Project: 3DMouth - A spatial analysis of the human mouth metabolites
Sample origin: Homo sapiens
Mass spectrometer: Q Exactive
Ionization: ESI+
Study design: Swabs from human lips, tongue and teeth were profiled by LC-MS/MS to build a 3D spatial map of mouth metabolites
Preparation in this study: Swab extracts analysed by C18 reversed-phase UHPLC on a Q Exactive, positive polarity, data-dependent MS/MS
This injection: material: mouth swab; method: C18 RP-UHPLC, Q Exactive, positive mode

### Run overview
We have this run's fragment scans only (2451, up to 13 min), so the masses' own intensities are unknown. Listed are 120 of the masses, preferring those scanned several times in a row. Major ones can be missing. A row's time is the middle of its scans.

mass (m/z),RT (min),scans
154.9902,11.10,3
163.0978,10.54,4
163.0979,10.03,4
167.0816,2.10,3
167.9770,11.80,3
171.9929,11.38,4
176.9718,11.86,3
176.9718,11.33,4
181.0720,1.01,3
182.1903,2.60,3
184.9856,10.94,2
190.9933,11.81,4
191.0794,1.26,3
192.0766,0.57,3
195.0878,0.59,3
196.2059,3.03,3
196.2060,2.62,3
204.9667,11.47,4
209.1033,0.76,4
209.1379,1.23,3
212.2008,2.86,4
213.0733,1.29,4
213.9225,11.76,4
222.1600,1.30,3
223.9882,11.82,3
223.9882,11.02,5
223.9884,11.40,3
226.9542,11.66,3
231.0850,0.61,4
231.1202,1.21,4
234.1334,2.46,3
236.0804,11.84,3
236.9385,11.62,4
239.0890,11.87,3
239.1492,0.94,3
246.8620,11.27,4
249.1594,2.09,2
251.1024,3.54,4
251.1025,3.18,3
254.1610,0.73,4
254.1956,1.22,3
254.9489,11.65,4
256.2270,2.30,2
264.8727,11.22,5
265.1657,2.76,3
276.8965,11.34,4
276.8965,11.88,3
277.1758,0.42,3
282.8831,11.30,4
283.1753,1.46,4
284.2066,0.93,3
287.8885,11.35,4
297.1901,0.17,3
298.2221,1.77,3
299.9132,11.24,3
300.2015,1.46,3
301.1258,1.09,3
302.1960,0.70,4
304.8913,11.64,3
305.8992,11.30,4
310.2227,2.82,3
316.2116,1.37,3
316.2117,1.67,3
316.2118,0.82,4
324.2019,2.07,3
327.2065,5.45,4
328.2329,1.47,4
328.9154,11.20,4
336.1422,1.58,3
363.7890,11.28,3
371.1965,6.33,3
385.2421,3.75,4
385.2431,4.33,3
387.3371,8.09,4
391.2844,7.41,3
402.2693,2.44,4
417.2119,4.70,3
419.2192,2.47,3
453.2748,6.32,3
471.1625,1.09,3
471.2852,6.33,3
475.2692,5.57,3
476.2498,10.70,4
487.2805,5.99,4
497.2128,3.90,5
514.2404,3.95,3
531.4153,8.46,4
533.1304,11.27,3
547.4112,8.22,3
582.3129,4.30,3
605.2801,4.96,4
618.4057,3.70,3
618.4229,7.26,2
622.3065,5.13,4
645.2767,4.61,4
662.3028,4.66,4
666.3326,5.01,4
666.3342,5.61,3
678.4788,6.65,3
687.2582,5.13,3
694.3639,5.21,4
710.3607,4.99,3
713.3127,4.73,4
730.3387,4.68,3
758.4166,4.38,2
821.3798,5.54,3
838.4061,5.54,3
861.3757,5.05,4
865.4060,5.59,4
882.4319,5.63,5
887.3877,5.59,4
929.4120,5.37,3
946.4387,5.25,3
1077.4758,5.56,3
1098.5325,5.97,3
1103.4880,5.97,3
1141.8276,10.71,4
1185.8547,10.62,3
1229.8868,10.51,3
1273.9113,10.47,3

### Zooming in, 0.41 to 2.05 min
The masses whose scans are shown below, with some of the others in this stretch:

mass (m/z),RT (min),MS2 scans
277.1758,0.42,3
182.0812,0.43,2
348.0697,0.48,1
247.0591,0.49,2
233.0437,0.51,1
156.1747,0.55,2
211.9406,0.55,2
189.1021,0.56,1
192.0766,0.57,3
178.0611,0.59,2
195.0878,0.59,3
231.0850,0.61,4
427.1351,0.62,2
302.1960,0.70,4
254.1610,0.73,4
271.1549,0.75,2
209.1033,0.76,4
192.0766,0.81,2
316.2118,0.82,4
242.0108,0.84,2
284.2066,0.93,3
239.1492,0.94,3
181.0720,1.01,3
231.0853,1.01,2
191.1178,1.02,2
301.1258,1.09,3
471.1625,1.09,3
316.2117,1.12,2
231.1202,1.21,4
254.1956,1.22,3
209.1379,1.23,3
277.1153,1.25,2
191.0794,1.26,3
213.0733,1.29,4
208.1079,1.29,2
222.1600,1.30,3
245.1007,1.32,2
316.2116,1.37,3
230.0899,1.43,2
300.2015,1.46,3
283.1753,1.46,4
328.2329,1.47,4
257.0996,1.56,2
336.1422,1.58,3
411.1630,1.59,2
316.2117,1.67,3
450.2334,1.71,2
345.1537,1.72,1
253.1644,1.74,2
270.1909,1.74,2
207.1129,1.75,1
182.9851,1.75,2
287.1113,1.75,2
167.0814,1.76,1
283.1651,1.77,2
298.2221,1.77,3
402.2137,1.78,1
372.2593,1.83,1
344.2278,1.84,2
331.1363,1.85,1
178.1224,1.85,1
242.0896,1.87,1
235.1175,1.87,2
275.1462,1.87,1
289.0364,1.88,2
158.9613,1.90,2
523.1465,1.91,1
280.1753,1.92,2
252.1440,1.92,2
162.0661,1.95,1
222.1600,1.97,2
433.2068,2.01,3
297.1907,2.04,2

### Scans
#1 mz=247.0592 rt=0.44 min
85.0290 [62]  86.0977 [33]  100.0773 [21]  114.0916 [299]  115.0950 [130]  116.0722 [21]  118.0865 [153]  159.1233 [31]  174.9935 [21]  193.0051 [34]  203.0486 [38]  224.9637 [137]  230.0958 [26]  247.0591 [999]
Ion formula probably C9H12KN4O2+. Another ion of the same compound would help confirm this.

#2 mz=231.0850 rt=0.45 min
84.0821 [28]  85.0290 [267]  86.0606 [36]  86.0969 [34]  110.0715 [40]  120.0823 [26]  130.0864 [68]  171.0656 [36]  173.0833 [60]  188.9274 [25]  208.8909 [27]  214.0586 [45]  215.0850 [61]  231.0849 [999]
Ion formula probably C9H12N4NaO2+. Another ion of the same compound would help confirm this.
Assigned peaks: m/z 231.0849 C9H12N4NaO2+ precursor; m/z 214.0586 C9H9N3NaO2+ (loss of NH3); m/z 171.0656 C7H8N4Na+ (loss of C2H4O2); m/z 120.0823 C8H10N+; m/z 110.0715 C5H8N3+; m/z 86.0606 C4H8NO+; m/z 85.0290 C4H5O2+; m/z 84.0821 C5H10N+

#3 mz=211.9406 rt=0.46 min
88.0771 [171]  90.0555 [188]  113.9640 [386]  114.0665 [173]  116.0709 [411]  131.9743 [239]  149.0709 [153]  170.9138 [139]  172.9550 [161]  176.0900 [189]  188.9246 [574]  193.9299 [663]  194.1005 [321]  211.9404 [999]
Likely iron adduct ion: FeC3H7NO4Cl+. This scan alone may not settle the call.

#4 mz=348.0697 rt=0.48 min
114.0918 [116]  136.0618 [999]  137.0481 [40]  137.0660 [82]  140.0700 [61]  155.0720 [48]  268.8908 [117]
Tentatively adenosine 5'-monophosphate, Nc1ncnc2c1ncn2C1OC(COP(=O)(O)O)C(O)C1O (C10H14N5O7P, [M+H]+). Class: Purine nucleotides.
Assigned peaks: m/z 114.0918 C6H12NO+
Chance of each structure for C10H14N5O7P [M+H]+: adenosine 5'-monophosphate, Nc1ncnc2c1ncn2C1OC(COP(=O)(O)O)C(O)C1O 0.60; 7-(5-O-phosphono-ribofuranosyl)-7H-purin-2-amine, N=c1nc2ncn(C3OC(COP(=O)(O)O)C(O)C3O)c2c[nH]1 0.05; Alpha-adenosine monophosphate, Nc1ncnc2ncn(C3OC(COP(=O)(O)O)C(O)C3O)c12 0.04; 2'-Adenylic acid, Nc1ncnc2c1ncn2C1OC(CO)C(O)C1OP(=O)(O)O 0.03; something else 0.28

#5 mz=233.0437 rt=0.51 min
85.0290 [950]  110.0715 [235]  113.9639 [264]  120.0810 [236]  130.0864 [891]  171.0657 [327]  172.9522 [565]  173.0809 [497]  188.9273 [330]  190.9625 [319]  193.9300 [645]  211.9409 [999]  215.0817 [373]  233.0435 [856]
Likely inorganic or metal-containing ion. This scan alone may not settle the call.

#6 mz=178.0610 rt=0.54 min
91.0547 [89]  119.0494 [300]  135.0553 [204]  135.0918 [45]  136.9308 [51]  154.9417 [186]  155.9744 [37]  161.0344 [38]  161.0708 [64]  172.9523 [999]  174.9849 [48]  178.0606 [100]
The ion is C8H8N3O2+. Some main peaks are unassigned, so the spectrum may be mixed.

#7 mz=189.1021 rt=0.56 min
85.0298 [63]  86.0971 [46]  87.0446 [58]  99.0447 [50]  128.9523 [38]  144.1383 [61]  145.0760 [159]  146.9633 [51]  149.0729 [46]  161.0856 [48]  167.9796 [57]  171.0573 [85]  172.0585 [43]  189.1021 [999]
Ion C11H13N2O+, likely [M+H]+ of C11H12N2O; structure open.

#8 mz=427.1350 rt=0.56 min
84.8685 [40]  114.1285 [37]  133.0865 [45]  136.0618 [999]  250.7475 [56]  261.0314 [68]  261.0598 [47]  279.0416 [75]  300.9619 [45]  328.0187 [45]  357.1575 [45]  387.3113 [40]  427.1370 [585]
Ion formula probably C18H28KO9+. Another ion of the same compound would help confirm this. Some main peaks are unassigned, so the spectrum may be mixed.

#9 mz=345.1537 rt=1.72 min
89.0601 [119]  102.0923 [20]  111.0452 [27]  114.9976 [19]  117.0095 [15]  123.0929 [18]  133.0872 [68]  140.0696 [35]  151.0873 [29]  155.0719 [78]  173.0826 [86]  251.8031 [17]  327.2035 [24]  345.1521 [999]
The ion is C16H25O8+. This scan alone may not settle the call.
Assigned peaks: m/z 345.1521 C16H25O8+ precursor; m/z 111.0452 C6H7O2+; m/z 89.0601 C4H9O2+

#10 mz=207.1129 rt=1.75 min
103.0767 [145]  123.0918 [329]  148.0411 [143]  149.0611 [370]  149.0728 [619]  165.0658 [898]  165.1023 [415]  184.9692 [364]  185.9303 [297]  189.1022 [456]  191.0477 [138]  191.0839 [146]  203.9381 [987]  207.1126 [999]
Ion C11H15N2O2+, likely [M+H]+ of C11H14N2O2; structure open.
Assigned peaks: m/z 207.1126 C11H15N2O2+ precursor; m/z 191.0839 C10H11N2O2+ (loss of CH4); m/z 189.1022 C11H13N2O+ (loss of H2O); m/z 165.1023 C9H13N2O+ (loss of C2H2O); m/z 165.0658 C8H9N2O2+ (loss of C3H6); m/z 149.0728 C8H9N2O+ (loss of C3H6O); m/z 149.0611 C9H9O2+ (loss of C2H6N2); m/z 148.0411 C8H6NO2+ (loss of C3H9N); m/z 123.0918 C7H11N2+ (loss of C4H4O2); m/z 103.0767 C5H11O2+

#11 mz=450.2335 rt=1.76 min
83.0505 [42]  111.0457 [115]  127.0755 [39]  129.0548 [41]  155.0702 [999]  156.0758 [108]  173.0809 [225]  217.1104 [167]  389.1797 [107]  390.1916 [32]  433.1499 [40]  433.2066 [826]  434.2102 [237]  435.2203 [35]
Likely 1,4,7,14,17,20-hexaoxacyclohexacosane-8,13,21,26-tetrone, O=C1CCCCC(=O)OCCOCCOC(=O)CCCCC(=O)OCCOCCO1 (C20H32O10, [M+NH4]+). Class: Carboxylic acids and derivatives.
Assigned peaks: m/z 433.2066 C20H33O10+ (loss of NH3); m/z 389.1797 C18H29O9+ (loss of C2H7NO); m/z 129.0548 C6H9O3+; m/z 111.0457 C6H7O2+; m/z 83.0505 C5H7O+
Chance of each structure for C20H32O10 [M+NH4]+: 1,4,7,14,17,20-hexaoxacyclohexacosane-8,13,21,26-tetrone, O=C1CCCCC(=O)OCCOCCOC(=O)CCCCC(=O)OCCOCCO1 0.74; something else 0.26

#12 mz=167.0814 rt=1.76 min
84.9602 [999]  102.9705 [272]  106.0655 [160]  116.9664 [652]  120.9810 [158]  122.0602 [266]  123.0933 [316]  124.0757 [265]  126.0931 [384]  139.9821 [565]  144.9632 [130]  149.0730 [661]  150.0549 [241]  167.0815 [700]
Ion C8H11N2O2+, likely [M+H]+ of C8H10N2O2; structure open. Some main peaks are unassigned, so the spectrum may be mixed.

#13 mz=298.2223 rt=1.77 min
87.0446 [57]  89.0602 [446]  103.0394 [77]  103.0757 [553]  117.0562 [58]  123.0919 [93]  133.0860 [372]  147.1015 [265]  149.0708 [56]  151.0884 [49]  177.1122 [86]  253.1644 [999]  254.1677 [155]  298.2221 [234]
Ion formula probably C13H32NO6+.
Assigned peaks: m/z 298.2221 C13H32NO6+ precursor; m/z 253.1644 C11H25O6+ (loss of C2H7N); m/z 147.1015 C7H15O3+; m/z 117.0562 C5H9O3+; m/z 103.0757 C5H11O2+; m/z 103.0394 C4H7O3+; m/z 89.0602 C4H9O2+; m/z 87.0446 C4H7O2+

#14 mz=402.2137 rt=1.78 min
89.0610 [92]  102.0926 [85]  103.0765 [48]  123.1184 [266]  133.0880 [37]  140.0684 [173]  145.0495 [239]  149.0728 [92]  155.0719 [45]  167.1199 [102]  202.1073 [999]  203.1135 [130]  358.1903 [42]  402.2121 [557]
Ion C19H32NO8+, likely [M+H]+ of C19H31NO8; structure open. Class: Carboxylic acids and derivatives. This scan alone may not settle the call.
Assigned peaks: m/z 402.2121 C19H32NO8+ precursor; m/z 358.1903 C17H28NO7+ (loss of C2H4O); m/z 202.1073 C9H16NO4+; m/z 145.0495 C6H9O4+; m/z 123.1184 C9H15+; m/z 103.0765 C5H11O2+; m/z 102.0926 C5H12NO+; m/z 89.0610 C4H9O2+
Chance of each structure for C19H31NO8 [M+H]+: CC1(C)CC(OC(=O)CCC(=O)O)CC(C)(C)N1CCOC(=O)CCC(=O)O (in silico) 0.18; something else 0.82

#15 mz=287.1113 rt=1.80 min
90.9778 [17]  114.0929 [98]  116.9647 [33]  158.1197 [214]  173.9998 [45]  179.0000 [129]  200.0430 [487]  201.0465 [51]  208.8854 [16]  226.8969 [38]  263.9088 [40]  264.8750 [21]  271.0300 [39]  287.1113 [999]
Ion C12H16N4NaO3+, likely [M+Na]+ of C12H16N4O3; structure open. Another ion of the same compound would help confirm this.
Assigned peaks: m/z 287.1113 C12H16N4NaO3+ precursor; m/z 200.0430 C8H7N3NaO2+ (loss of C4H9NO); m/z 114.0929 C6H12NO+

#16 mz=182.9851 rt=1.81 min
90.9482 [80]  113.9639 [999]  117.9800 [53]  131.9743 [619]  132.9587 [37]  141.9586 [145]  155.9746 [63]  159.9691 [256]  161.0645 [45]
Likely inorganic or metal-containing ion.

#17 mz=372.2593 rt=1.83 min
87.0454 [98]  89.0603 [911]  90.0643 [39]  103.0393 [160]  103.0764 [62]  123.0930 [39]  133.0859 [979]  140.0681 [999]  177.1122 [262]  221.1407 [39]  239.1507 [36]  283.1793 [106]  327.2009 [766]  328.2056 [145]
Ion C16H38NO8+, likely [M+NH4]+ of C16H34O8; structure open. Class: Organooxygen compounds. This scan alone may not settle the call.
Assigned peaks: m/z 327.2009 C14H31O8+ (loss of C2H7N); m/z 177.1122 C8H17O4+; m/z 103.0764 C5H11O2+; m/z 103.0393 C4H7O3+; m/z 89.0603 C4H9O2+; m/z 87.0454 C4H7O2+
Chance of each structure for C16H34O8 [M+NH4]+: CCOCCOCCOCCOCCOCCOCCOCCO 0.16; something else 0.84

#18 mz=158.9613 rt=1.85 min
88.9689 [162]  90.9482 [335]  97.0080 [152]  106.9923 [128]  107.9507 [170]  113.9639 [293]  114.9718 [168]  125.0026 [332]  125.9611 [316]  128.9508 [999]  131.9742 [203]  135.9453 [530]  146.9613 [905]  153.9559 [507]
Likely salt cluster ion.

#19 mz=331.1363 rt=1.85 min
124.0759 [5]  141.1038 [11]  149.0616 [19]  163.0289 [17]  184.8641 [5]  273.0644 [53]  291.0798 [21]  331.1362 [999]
Ion formula probably C13H24NaO8+. Another ion of the same compound would help confirm this.

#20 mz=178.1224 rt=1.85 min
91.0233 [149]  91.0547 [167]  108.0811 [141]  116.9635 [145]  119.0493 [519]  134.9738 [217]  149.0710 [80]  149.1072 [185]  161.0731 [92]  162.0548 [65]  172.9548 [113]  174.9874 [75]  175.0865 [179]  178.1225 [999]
Ion C11H16NO+, likely [M+H]+ of C11H15NO; structure open.

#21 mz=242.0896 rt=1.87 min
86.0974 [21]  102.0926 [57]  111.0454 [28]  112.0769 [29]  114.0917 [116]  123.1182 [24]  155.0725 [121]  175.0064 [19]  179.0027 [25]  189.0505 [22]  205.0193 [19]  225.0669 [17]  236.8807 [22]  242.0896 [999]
The ion is C11H13N3NaO2+. Another ion of the same compound would help confirm this.

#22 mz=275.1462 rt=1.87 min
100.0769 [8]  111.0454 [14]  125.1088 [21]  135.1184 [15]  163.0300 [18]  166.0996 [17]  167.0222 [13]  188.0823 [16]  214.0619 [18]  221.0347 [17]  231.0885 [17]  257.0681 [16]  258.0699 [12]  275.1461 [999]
By mass alone: 135.1184 C10H15+, 125.1088 C7H13N2+. No formula scored well. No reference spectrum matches.

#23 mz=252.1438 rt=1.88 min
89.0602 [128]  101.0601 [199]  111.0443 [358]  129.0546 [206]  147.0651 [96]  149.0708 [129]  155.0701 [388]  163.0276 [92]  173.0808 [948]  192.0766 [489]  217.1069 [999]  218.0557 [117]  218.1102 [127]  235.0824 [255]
[M+NH4]+ of C10H18O6; a weak lead is 6-[2-(2-hydroxyethoxy)ethoxy]-6-oxohexanoic acid, O=C(O)CCCCC(=O)OCCOCCO or something close to it.
Assigned peaks: m/z 217.1069 C10H17O5+ (loss of H2O + NH3); m/z 147.0651 C6H11O4+; m/z 129.0546 C6H9O3+; m/z 111.0443 C6H7O2+; m/z 101.0601 C5H9O2+; m/z 89.0602 C4H9O2+
Chance of each structure for C10H18O6 [M+NH4]+: 6-[2-(2-hydroxyethoxy)ethoxy]-6-oxohexanoic acid, O=C(O)CCCCC(=O)OCCOCCO 0.41; bis(2-hydroxyethyl) hexanedioate, O=C(CCCCC(=O)OCCO)OCCO 0.22; bis(2-hydroxyethyl) 3-methylpentanedioate, CC(CC(=O)OCCO)CC(=O)OCCO 0.04; something else 0.33

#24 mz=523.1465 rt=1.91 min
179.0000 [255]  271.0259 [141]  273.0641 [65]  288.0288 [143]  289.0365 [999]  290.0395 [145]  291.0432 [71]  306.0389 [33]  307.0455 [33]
Ranked ion formulas (unconfirmed): C23H28N2O10P+, score 0.08. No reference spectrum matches.

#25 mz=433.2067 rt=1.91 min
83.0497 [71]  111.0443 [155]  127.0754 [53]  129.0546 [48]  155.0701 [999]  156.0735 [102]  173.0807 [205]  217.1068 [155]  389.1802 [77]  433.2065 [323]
Tentatively 1,4,7,14,17,20-hexaoxacyclohexacosane-8,13,21,26-tetrone, O=C1CCCCC(=O)OCCOCCOC(=O)CCCCC(=O)OCCOCCO1 (C20H32O10, [M+H]+). Class: Carboxylic acids and derivatives.
Assigned peaks: m/z 433.2065 C20H33O10+ precursor; m/z 389.1802 C18H29O9+ (loss of C2H4O); m/z 217.1068 C10H17O5+; m/z 129.0546 C6H9O3+; m/z 127.0754 C7H11O2+; m/z 111.0443 C6H7O2+; m/z 83.0497 C5H7O+
Chance of each structure for C20H32O10 [M+H]+: 1,4,7,14,17,20-hexaoxacyclohexacosane-8,13,21,26-tetrone, O=C1CCCCC(=O)OCCOCCOC(=O)CCCCC(=O)OCCOCCO1 0.67; something else 0.33

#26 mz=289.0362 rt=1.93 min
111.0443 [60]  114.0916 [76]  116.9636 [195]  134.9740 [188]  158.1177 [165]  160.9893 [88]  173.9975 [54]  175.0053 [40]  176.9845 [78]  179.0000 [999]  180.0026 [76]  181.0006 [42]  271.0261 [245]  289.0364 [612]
Likely metal adduct ion.

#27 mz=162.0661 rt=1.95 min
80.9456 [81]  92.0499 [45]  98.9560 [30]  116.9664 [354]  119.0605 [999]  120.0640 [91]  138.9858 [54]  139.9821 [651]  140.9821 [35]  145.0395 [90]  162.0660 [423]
Ion C8H8N3O+, likely [M+H]+ of C8H7N3O; structure open.

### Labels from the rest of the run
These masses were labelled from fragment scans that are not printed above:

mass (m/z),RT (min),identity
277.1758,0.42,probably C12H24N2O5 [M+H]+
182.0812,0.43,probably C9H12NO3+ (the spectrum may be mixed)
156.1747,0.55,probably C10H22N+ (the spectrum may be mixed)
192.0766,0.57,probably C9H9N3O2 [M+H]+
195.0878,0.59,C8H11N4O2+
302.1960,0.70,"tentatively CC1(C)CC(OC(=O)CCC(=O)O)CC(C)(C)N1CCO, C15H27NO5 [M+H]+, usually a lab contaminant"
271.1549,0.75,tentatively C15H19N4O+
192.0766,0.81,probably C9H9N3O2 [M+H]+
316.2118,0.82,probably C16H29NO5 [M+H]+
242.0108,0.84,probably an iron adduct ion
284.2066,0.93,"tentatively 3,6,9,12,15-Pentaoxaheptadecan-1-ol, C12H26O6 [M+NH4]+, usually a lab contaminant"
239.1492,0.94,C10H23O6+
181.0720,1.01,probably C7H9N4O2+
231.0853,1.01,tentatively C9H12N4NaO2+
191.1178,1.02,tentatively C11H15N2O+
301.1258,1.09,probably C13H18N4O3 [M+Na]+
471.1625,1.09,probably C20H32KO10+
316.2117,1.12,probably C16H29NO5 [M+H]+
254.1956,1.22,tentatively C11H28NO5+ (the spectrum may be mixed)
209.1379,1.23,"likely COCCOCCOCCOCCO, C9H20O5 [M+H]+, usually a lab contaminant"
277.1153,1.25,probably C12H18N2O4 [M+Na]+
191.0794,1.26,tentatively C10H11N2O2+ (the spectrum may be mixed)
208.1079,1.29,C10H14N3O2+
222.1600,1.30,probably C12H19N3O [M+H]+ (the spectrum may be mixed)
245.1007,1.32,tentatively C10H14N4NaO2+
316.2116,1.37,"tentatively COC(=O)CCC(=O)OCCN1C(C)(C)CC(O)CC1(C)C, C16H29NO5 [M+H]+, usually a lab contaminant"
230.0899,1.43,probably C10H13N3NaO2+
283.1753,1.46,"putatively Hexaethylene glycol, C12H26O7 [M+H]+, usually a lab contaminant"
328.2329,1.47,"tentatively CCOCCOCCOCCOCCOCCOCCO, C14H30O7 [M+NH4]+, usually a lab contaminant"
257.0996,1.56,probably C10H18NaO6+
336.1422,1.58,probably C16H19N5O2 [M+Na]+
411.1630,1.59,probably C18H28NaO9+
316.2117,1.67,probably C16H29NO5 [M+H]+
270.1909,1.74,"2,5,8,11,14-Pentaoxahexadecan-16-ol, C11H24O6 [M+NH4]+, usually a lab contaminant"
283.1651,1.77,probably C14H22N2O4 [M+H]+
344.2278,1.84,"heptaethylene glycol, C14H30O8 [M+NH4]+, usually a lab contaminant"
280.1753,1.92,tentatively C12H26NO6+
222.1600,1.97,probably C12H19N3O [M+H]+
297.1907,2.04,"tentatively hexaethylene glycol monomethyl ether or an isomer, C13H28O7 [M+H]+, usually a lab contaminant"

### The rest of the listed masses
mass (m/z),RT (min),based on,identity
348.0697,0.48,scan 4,"tentatively adenosine 5'-monophosphate, C10H14N5O7P [M+H]+"
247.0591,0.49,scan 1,tentatively C9H12KN4O2+
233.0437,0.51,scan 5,probably an inorganic or metal-containing ion
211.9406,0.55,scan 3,probably an iron adduct ion
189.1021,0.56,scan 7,probably C11H12N2O [M+H]+
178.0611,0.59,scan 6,probably C8H8N3O2+ (the spectrum may be mixed)
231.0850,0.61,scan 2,tentatively C9H12N4NaO2+
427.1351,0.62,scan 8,tentatively C18H28KO9+ (the spectrum may be mixed)
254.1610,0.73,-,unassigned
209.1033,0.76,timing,probably [M+NH4]+ of the molecule that gives 192.0766 (C9H9N3O2)
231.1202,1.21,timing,"probably [M+Na]+ of the molecule that gives 209.1379 (likely COCCOCCOCCOCCO), usually a lab contaminant"
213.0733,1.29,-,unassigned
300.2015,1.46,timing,"probably [M+NH4]+ of the molecule that gives 283.1753 (putatively Hexaethylene glycol), usually a lab contaminant"
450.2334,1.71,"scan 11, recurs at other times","likely 1,4,7,14,17,20-hexaoxacyclohexacosane-8,13,21,26-tetrone, C20H32O10 [M+NH4]+, usually a lab contaminant (perhaps background, or a peak's tail)"
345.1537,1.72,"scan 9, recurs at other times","probably C16H25O8+ (perhaps background, or a peak's tail)"
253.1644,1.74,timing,"probably [M+H]+ of the molecule that gives 270.1909 (2,5,8,11,14-Pentaoxahexadecan-16-ol), usually a lab contaminant"
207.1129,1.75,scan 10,probably C11H14N2O2 [M+H]+
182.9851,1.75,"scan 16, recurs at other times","probably an inorganic or metal-containing ion (perhaps background, or a peak's tail)"
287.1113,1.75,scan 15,probably C12H16N4O3 [M+Na]+
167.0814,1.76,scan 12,probably C8H10N2O2 [M+H]+ (the spectrum may be mixed)
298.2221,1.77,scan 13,"tentatively C13H32NO6+, in a PEG-type series, so probably a contaminant"
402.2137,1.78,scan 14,probably C19H31NO8 [M+H]+
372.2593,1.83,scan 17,probably C16H34O8 [M+NH4]+
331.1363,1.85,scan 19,tentatively C13H24NaO8+
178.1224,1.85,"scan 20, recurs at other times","probably C11H15NO [M+H]+ (perhaps background, or a peak's tail)"
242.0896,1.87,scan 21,probably C11H13N3NaO2+
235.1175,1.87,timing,"probably [M+H]+ of the molecule that gives 252.1440 (C10H18O6), usually a lab contaminant"
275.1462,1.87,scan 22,unassigned
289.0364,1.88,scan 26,probably a metal adduct ion
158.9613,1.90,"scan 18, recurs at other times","probably a salt cluster ion (perhaps background, or a peak's tail)"
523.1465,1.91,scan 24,unassigned
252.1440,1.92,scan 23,"tentatively 6-[2-(2-hydroxyethoxy)ethoxy]-6-oxohexanoic acid or an isomer, C10H18O6 [M+NH4]+, usually a lab contaminant"
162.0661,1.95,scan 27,probably C8H7N3O [M+H]+
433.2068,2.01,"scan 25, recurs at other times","tentatively 1,4,7,14,17,20-hexaoxacyclohexacosane-8,13,21,26-tetrone, C20H32O10 [M+H]+, usually a lab contaminant (perhaps background, or a peak's tail)"

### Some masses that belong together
- At 0.81 min, 2 masses probably come from one molecule, C9H9N3O2: 192.0766 [M+H]+ and 209.1033 [M+NH4]+.
- At 1.23 min, 2 masses probably come from one molecule, likely COCCOCCOCCOCCO (C9H20O5), usually a lab contaminant: 209.1379 [M+H]+ and 231.1202 [M+Na]+.
- At 1.46 min, 2 masses probably come from one molecule, putatively Hexaethylene glycol (C12H26O7), usually a lab contaminant: 283.1753 [M+H]+ and 300.2015 [M+NH4]+.
- At 1.74 min, 2 masses probably come from one molecule, 2,5,8,11,14-Pentaoxahexadecan-16-ol (C11H24O6), usually a lab contaminant: 270.1909 [M+NH4]+ and 253.1644 [M+H]+.
- At 1.92 min, 2 masses probably come from one molecule, tentatively 6-[2-(2-hydroxyethoxy)ethoxy]-6-oxohexanoic acid or an isomer (C10H18O6), usually a lab contaminant: 252.1440 [M+NH4]+ and 235.1175 [M+H]+.